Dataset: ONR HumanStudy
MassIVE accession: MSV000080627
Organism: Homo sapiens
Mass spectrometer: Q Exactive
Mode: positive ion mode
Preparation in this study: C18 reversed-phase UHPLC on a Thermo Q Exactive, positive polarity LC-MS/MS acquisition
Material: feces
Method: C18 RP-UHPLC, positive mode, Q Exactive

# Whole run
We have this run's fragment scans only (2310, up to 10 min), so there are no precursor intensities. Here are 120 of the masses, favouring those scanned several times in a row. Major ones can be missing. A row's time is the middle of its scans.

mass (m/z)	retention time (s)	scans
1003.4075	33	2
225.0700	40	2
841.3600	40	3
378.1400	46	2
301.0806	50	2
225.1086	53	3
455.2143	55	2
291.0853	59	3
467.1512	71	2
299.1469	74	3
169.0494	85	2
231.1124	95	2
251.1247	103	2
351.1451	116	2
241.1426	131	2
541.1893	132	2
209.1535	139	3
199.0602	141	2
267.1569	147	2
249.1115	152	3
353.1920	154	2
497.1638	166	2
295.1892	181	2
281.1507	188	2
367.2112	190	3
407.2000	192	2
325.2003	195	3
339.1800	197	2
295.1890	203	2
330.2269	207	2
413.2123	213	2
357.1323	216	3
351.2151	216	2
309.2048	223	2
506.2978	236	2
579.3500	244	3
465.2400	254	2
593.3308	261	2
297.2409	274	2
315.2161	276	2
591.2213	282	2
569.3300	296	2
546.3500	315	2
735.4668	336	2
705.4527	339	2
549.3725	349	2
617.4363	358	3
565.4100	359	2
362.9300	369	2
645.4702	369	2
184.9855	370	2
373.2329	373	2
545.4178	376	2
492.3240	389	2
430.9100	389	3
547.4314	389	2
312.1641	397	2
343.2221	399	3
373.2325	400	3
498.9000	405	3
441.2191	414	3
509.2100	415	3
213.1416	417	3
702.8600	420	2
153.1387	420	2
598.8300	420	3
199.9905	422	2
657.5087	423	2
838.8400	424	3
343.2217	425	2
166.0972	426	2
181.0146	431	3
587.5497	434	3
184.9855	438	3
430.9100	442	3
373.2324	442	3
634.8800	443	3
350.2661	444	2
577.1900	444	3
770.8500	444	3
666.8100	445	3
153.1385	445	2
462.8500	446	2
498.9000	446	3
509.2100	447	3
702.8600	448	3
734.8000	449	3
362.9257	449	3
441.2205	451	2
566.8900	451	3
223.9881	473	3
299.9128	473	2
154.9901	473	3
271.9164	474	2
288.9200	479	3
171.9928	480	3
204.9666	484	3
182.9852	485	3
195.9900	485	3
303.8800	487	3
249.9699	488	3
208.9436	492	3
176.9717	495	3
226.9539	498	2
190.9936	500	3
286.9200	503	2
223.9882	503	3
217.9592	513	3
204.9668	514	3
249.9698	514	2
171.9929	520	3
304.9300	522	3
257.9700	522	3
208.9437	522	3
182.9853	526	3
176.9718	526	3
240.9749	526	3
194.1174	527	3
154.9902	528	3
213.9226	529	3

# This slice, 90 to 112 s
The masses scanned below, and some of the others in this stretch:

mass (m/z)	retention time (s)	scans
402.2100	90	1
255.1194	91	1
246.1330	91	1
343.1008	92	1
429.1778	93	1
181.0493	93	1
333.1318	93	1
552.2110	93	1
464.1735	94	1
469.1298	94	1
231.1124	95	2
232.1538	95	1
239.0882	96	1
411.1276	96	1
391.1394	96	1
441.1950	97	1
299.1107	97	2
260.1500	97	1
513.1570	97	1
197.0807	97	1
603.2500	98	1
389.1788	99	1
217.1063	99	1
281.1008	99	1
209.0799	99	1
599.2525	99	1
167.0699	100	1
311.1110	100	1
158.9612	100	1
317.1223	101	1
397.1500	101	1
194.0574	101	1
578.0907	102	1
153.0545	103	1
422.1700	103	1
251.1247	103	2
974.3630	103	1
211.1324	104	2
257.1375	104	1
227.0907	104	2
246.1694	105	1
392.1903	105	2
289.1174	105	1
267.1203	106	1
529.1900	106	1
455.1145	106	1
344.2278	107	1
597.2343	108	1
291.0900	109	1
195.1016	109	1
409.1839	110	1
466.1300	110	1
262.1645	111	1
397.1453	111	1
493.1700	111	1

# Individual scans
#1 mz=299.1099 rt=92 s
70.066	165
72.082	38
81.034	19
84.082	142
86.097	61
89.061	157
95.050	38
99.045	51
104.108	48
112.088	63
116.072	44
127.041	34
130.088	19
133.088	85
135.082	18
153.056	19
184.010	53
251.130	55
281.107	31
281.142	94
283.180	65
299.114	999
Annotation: By mass alone: 95.050 C6H7O+, 89.061 C4H9O2+, 86.097 C5H12N+, 84.082 C5H10N+, 81.034 C5H5O+, 72.082 C4H10N+, 70.066 C4H8N+. Often a marker: 89.061 (polyethylene glycol unit), 86.097 (leucine or isoleucine immonium), 84.082 (lysine or pipecolate immonium); isomers are possible. No formula scored well. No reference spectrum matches.

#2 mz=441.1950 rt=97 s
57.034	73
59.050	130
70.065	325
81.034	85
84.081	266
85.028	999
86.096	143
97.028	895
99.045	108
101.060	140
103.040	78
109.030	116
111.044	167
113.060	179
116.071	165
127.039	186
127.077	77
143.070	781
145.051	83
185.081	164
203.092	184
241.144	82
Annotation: By mass alone: 116.071 C5H10NO2+, 99.045 C5H7O2+, 86.096 C5H12N+, 85.028 C4H5O2+, 84.081 C5H10N+, 81.034 C5H5O+, 70.065 C4H8N+, 59.050 C3H7O+, 57.034 C3H5O+. Often a marker: 84.081 (lysine or pipecolate immonium), 70.065 (proline immonium); isomers are possible. Formula candidates: C23H29N4O3S+ 0.22. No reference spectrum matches.

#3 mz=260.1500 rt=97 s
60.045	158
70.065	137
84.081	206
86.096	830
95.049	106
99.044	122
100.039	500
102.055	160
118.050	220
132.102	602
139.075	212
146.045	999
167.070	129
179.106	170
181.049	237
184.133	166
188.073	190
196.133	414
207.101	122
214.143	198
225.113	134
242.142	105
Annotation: Ion C12H22NO5+, likely [M+H]+ of C12H21NO5; structure open. Class: Carboxylic acids and derivatives.
Fragment ions:
60.045 C2H6NO+
70.065 C4H8N+
84.081 C5H10N+
86.096 C5H12N+
95.049 C6H7O+
99.044 C5H7O2+
100.039 C4H6NO2+
102.055 C4H8NO2+
118.050 C4H8NO3+
132.102 C6H14NO2+
139.075 C8H11O2+
146.045 C5H8NO4+
167.070 C9H11O3+
179.106 C11H15O2+
184.133 C10H18NO2+ loss of C2H4O3
196.133 C11H18NO2+ loss of CH2O2 + H2O
207.101 C12H15O3+ loss of 2 H2O + NH3
214.143 C11H20NO3+ loss of CH2O2
225.113 C12H17O4+ loss of H2O + NH3

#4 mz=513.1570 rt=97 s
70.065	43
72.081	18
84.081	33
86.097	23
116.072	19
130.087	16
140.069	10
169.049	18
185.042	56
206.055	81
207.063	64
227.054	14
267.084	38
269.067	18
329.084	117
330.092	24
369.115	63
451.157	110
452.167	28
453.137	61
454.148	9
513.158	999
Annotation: Neutral losses: C2H4O2 to 453.137. By mass alone: 130.087 C6H12NO2+, 86.097 C5H12N+, 84.081 C5H10N+, 72.081 C4H10N+, 70.065 C4H8N+. Often a marker: 86.097 (leucine or isoleucine immonium), 84.081 (lysine or pipecolate immonium), 70.065 (proline immonium); isomers are possible. No formula scored well. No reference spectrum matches.

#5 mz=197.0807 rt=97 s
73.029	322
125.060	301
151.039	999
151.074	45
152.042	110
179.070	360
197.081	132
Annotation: Ion formula C10H13O4+; adduct and structure open. Class: Organooxygen compounds.
Fragment ions:
73.029 C3H5O2+
125.060 C7H9O2+ loss of C3H4O2
151.039 C8H7O3+ loss of C2H6O
151.074 C9H11O2+ loss of CH2O2
179.070 C10H11O3+ loss of H2O
197.081 C10H13O4+ precursor

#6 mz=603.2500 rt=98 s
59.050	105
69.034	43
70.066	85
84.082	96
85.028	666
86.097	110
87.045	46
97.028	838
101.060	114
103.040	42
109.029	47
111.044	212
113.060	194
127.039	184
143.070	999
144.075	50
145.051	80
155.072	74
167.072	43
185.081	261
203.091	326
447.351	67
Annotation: By mass alone: 101.060 C5H9O2+, 86.097 C5H12N+, 85.028 C4H5O2+, 84.082 C5H10N+, 70.066 C4H8N+, 59.050 C3H7O+. No formula scored well. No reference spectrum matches.

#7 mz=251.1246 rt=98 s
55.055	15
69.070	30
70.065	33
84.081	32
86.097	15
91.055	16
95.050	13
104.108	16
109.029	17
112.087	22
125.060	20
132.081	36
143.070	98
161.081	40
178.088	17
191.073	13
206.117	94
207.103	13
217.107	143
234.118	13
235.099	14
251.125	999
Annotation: By mass alone: 104.108 C5H14NO+, 95.050 C6H7O+, 86.097 C5H12N+, 84.081 C5H10N+, 70.065 C4H8N+, 69.070 C5H9+, 55.055 C4H7+. Often a marker: 84.081 (lysine or pipecolate immonium), 70.065 (proline immonium); isomers are possible. No formula scored well. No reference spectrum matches.

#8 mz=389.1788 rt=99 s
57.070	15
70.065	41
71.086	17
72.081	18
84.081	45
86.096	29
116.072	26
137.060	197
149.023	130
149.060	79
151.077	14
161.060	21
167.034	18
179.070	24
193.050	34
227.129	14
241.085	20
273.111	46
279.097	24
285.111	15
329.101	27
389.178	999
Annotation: By mass alone: 86.096 C5H12N+, 84.081 C5H10N+, 72.081 C4H10N+, 71.086 C5H11+, 70.065 C4H8N+, 57.070 C4H9+. Often a marker: 84.081 (lysine or pipecolate immonium), 70.065 (proline immonium); isomers are possible. No formula scored well. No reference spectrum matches.

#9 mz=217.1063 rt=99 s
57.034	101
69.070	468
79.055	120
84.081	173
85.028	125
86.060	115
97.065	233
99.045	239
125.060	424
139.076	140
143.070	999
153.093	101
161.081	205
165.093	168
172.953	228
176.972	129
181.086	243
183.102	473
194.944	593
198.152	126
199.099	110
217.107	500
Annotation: Neutral losses: 2 H2O to 181.086. By mass alone: 99.045 C5H7O2+, 86.060 C4H8NO+, 85.028 C4H5O2+, 84.081 C5H10N+, 79.055 C6H7+, 69.070 C5H9+, 57.034 C3H5O+. Often a marker: 84.081 (lysine or pipecolate immonium); isomers are possible. No formula scored well. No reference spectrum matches.

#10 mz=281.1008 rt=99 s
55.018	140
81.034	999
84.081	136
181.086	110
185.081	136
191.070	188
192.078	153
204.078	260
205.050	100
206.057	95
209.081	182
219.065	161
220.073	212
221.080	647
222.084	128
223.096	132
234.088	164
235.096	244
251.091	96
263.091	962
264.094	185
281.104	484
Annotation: Precursor ion composition C14H17O6+; no structure assigned.
Fragment ions:
55.018 C3H3O+
81.034 C5H5O+
181.086 C10H13O3+
185.081 C9H13O4+ loss of C5H4O2
191.070 C11H11O3+ loss of C3H6O3
192.078 C11H12O3+•
204.078 C12H12O3+•
205.050 C11H9O4+ loss of C3H8O2
209.081 C11H13O4+ loss of C3H4O2
219.065 C12H11O4+ loss of C2H6O2
220.073 C12H12O4+•
221.080 C12H13O4+ loss of C2H4O2
223.096 C12H15O4+ loss of C2H2O2
234.088 C13H14O4+•
235.096 C13H15O4+ loss of CH2O2
251.091 C13H15O5+ loss of CH2O
263.091 C14H15O5+ loss of H2O
281.104 C14H17O6+ precursor

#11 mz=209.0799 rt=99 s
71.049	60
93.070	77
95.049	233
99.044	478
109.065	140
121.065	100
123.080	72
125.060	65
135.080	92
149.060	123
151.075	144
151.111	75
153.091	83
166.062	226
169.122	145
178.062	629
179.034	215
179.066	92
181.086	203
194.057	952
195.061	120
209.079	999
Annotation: Ion C11H13O4+, likely [M+H]+ of C11H12O4; structure open.
Fragment ions:
71.049 C4H7O+
93.070 C7H9+
95.049 C6H7O+
99.044 C5H7O2+
109.065 C7H9O+
121.065 C8H9O+ loss of C3H4O3
123.080 C8H11O+ loss of C3H2O3
125.060 C7H9O2+ loss of C4H4O2
135.080 C9H11O+ loss of C2H2O3
149.060 C9H9O2+ loss of C2H4O2
151.075 C9H11O2+ loss of C2H2O2
153.091 C9H13O2+ loss of C2O2
166.062 C9H10O3+•
178.062 C10H10O3+•
179.034 C9H7O4+ loss of C2H6
181.086 C10H13O3+ loss of CO
194.057 C10H10O4+•
209.079 C11H13O4+ precursor
Possible structures for C11H12O4 [M+H]+ (probability):
21% 4,6,7-trimethoxy-1-benzofuran, COc1cc(OC)c2ccoc2c1OC
4% 4,5,7-trimethoxy-2-benzofuran, COc1cc(OC)c2cocc2c1OC
4% 4,5,6-trimethoxy-1-benzofuran, COc1cc2occc2c(OC)c1OC
71% something else

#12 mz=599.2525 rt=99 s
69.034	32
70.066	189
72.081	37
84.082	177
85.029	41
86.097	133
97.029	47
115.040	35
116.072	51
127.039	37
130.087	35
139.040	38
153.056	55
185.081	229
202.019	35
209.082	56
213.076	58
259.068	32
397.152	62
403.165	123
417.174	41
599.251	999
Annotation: By mass alone: 139.040 C7H7O3+, 130.087 C6H12NO2+, 127.039 C6H7O3+, 116.072 C5H10NO2+, 97.029 C5H5O2+, 86.097 C5H12N+, 85.029 C4H5O2+, 84.082 C5H10N+, 72.081 C4H10N+, 70.066 C4H8N+, 69.034 C4H5O+. Often a marker: 86.097 (leucine or isoleucine immonium), 84.082 (lysine or pipecolate immonium), 70.066 (proline immonium); isomers are possible. No formula scored well. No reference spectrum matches.

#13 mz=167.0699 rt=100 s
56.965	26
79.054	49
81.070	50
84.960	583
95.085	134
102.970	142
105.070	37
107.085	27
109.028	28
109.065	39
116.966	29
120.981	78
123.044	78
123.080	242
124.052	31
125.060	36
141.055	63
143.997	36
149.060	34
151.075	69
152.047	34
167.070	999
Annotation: Ion C9H11O3+, likely [M+H]+ of C9H10O3; structure open.

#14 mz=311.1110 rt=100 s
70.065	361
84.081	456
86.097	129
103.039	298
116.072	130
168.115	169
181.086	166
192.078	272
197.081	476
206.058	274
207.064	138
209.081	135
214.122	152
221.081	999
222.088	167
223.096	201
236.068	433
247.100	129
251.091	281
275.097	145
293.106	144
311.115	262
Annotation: Neutral losses: C2H4O2 to 251.091. By mass alone: 103.039 C4H7O3+, 86.097 C5H12N+, 84.081 C5H10N+, 70.065 C4H8N+. Often a marker: 84.081 (lysine or pipecolate immonium), 70.065 (proline immonium); isomers are possible. No formula scored well. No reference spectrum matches.

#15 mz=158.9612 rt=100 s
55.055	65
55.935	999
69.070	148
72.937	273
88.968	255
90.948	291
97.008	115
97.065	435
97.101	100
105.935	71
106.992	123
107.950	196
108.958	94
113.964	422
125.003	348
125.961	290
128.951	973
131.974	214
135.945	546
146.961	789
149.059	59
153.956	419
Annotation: Likely inorganic or metal-containing ion.

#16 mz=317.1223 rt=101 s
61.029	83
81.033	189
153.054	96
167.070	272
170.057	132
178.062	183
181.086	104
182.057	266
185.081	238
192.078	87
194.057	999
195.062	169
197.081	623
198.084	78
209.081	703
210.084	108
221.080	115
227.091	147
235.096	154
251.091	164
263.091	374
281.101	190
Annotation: Ion C14H21O8+, likely [M+H]+ of C14H20O8; structure open.
Fragment ions:
61.029 C2H5O2+
81.033 C5H5O+
153.054 C8H9O3+
167.070 C9H11O3+
170.057 C8H10O4+•
178.062 C10H10O3+•
181.086 C10H13O3+
182.057 C9H10O4+•
185.081 C9H13O4+
194.057 C10H10O4+•
197.081 C10H13O4+
209.081 C11H13O4+
221.080 C12H13O4+
227.091 C11H15O5+ loss of C3H6O3
235.096 C13H15O4+
251.091 C13H15O5+
263.091 C14H15O5+ loss of 3 H2O
281.101 C14H17O6+ loss of 2 H2O

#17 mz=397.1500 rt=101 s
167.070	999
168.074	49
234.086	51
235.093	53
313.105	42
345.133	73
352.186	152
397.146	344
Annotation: [M+Na]+ of C17H26O9; a weak lead is Dihydrosyringin, COc1cc(CCCO)cc(OC)c1OC1OC(CO)C(O)C(O)C1O or something close to it.
Fragment ions:
167.070 C9H11O3+
235.093 C11H16NaO4+
397.146 C17H26NaO9+ precursor
Possible structures for C17H26O9 [M+Na]+ (probability):
43% Dihydrosyringin, COc1cc(CCCO)cc(OC)c1OC1OC(CO)C(O)C(O)C1O
57% something else

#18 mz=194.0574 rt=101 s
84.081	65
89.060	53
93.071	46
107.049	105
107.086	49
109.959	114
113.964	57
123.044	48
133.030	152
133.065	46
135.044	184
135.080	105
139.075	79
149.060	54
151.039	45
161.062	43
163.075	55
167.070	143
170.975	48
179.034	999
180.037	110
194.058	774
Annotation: Likely calcium adduct ion: CaC5H13N3ONa+.

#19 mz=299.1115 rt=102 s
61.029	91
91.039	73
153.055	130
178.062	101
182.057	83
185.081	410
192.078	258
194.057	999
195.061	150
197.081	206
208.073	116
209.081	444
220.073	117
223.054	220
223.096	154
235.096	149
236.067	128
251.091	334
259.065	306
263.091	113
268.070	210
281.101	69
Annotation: Ion formula C14H19O7+; adduct and structure open.
Fragment ions:
61.029 C2H5O2+
91.039 C3H7O3+
153.055 C8H9O3+
178.062 C10H10O3+•
185.081 C9H13O4+
192.078 C11H12O3+•
194.057 C10H10O4+•
197.081 C10H13O4+
208.073 C11H12O4+•
209.081 C11H13O4+ loss of C3H6O3
220.073 C12H12O4+•
223.096 C12H15O4+ loss of C2H4O3
235.096 C13H15O4+ loss of CH2O2 + H2O
236.067 C12H12O5+•
251.091 C13H15O5+ loss of CH4O2
263.091 C14H15O5+ loss of 2 H2O
281.101 C14H17O6+ loss of H2O

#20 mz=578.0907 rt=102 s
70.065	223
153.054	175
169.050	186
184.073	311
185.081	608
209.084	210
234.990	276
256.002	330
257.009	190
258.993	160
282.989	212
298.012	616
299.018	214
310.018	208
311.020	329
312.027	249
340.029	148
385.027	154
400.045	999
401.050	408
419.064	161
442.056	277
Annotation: By mass alone: 70.065 C4H8N+. Often a marker: 70.065 (proline immonium); isomers are possible. No formula scored well. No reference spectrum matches.

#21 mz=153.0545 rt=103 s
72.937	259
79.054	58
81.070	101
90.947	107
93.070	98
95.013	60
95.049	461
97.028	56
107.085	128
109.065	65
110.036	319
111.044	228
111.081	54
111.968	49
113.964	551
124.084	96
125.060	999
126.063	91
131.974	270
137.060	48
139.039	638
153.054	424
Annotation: Ion formula C8H9O3+; adduct and structure open. Possibly formed in the source.
Fragment ions:
79.054 C6H7+ loss of C2H2O3
81.070 C6H9+ loss of C2O3
95.013 C5H3O2+ loss of C3H6O
95.049 C6H7O+ loss of C2H2O2
97.028 C5H5O2+ loss of C3H4O
109.065 C7H9O+ loss of CO2
110.036 C6H6O2+•
111.044 C6H7O2+ loss of C2H2O
125.060 C7H9O2+ loss of CO
139.039 C7H7O3+ loss of CH2
153.054 C8H9O3+ precursor

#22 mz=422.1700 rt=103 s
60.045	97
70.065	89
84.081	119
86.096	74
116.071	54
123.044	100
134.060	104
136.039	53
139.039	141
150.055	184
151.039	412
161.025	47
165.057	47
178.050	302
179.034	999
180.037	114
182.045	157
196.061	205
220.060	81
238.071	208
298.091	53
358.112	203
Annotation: By mass alone: 116.071 C5H10NO2+, 86.096 C5H12N+, 84.081 C5H10N+, 70.065 C4H8N+, 60.045 C2H6NO+. No formula scored well. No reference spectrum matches.

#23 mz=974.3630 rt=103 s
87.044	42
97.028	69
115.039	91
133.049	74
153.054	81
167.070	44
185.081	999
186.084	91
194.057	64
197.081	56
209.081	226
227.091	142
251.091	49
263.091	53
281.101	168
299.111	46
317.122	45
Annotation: Ion formula probably C40H64NO26+.
Fragment ions:
87.044 C4H7O2+
97.028 C5H5O2+
115.039 C5H7O3+
133.049 C5H9O4+
153.054 C8H9O3+
167.070 C9H11O3+
185.081 C9H13O4+
197.081 C10H13O4+
209.081 C11H13O4+
227.091 C11H15O5+
251.091 C13H15O5+
263.091 C14H15O5+
281.101 C14H17O6+
299.111 C14H19O7+
317.122 C14H21O8+

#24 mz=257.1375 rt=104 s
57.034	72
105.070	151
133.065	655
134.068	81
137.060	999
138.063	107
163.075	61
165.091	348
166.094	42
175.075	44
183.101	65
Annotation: Ion C13H21O5+, likely [M+H]+ of C13H20O5; structure open.
Fragment ions:
57.034 C3H5O+
105.070 C8H9+
133.065 C9H9O+
137.060 C8H9O2+
163.075 C10H11O2+
165.091 C10H13O2+ loss of C3H8O3
175.075 C11H11O2+
183.101 C10H15O3+ loss of C3H6O2
Possible structures for C13H20O5 [M+H]+ (probability):
18% 2-[4-(3-Hydroxypropyl)-2-methoxyphenoxy]-1,3-propanediol, COc1cc(CCCO)ccc1OC(CO)CO
82% something else

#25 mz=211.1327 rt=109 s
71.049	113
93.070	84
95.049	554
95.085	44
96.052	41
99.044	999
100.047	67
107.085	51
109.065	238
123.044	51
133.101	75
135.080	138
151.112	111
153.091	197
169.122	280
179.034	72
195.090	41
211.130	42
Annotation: Ion formula C12H19O3+; adduct and structure open.
Fragment ions:
71.049 C4H7O+
93.070 C7H9+
95.049 C6H7O+
95.085 C7H11+
99.044 C5H7O2+
107.085 C8H11+
109.065 C7H9O+
123.044 C7H7O2+ loss of C5H12O
133.101 C10H13+ loss of C2H6O3
135.080 C9H11O+ loss of C3H8O2
151.112 C10H15O+ loss of C2H4O2
153.091 C9H13O2+ loss of C3H6O
169.122 C10H17O2+ loss of C2H2O

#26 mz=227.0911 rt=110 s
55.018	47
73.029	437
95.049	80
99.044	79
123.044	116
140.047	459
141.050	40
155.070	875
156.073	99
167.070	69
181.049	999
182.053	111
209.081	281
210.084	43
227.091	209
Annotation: [M+H]+ of C11H14O5; a weak lead is COc1cc(C(=O)CCO)cc(OC)c1O or something close to it. Class: Organooxygen compounds.
Fragment ions:
55.018 C3H3O+
73.029 C3H5O2+
95.049 C6H7O+
99.044 C5H7O2+
123.044 C7H7O2+
140.047 C7H8O3+•
155.070 C8H11O3+ loss of C3H4O2
167.070 C9H11O3+ loss of C2H4O2
181.049 C9H9O4+ loss of C2H6O
209.081 C11H13O4+ loss of H2O
227.091 C11H15O5+ precursor
Possible structures for C11H14O5 [M+H]+ (probability):
27% COc1cc(C(=O)CCO)cc(OC)c1O
3% COc1cc(C(=O)CCO)cc(CO)c1O
70% something else

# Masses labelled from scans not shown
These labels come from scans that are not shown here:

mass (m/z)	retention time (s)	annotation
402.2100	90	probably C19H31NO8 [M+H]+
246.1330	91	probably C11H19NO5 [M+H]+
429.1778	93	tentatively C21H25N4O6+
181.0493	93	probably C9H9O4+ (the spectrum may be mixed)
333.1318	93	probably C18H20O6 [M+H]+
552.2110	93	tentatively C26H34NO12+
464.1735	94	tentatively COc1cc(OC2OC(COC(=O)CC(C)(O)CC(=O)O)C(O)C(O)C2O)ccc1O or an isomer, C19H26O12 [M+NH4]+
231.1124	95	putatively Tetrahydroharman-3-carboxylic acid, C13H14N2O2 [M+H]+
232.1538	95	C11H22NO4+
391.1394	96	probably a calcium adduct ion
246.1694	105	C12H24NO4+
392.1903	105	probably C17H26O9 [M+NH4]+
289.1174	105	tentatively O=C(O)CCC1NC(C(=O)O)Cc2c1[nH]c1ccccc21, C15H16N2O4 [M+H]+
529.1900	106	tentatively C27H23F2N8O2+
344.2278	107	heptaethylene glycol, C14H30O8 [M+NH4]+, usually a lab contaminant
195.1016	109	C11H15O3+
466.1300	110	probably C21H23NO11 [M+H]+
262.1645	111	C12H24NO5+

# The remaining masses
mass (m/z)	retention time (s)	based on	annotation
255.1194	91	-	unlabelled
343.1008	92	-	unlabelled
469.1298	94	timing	probably [M+Na]+ of the molecule that gives 464.1735 (C19H26O12)
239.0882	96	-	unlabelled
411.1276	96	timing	probably [M+H-2H2O]+ of the molecule that gives 464.1735 (C19H26O12)
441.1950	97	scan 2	unlabelled
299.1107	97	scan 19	C14H19O7+
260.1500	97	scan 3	probably C12H21NO5 [M+H]+
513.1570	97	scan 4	unlabelled
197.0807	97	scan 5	C10H13O4+
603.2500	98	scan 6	unlabelled
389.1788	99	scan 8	unlabelled
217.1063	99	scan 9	unlabelled
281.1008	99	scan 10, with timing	probably [M+H-2H2O]+ of the molecule that gives 317.1223 (C14H20O8)
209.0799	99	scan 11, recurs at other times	probably C11H12O4 [M+H]+ (perhaps background, or a peak's tail)
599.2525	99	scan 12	unlabelled
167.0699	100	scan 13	probably C9H10O3 [M+H]+
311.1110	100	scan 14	unlabelled
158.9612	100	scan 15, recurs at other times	probably an inorganic or metal-containing ion (perhaps background, or a peak's tail)
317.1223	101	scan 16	probably C14H20O8 [M+H]+
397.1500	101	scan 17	tentatively Dihydrosyringin or an isomer, C17H26O9 [M+Na]+
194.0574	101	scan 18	probably a calcium adduct ion
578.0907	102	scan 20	unlabelled
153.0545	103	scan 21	C8H9O3+
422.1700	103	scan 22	unlabelled
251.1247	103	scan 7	unlabelled
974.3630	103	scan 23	tentatively C40H64NO26+
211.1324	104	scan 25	C12H19O3+
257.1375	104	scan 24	probably C13H20O5 [M+H]+
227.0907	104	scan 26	tentatively COc1cc(C(=O)CCO)cc(OC)c1O or an isomer, C11H14O5 [M+H]+
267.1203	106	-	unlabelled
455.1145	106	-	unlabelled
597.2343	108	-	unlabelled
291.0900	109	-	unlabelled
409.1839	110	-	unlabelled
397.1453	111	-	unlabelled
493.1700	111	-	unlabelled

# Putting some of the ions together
- At 94 s, 3 masses probably come from one molecule, tentatively COc1cc(OC2OC(COC(=O)CC(C)(O)CC(=O)O)C(O)C(O)C2O)ccc1O or an isomer (C19H26O12): 464.1735 [M+NH4]+, 469.1298 [M+Na]+ and 411.1276 [M+H-2H2O]+.
- At 101 s, 2 masses probably come from one molecule, C14H20O8: 317.1223 [M+H]+ and 281.1008 [M+H-2H2O]+.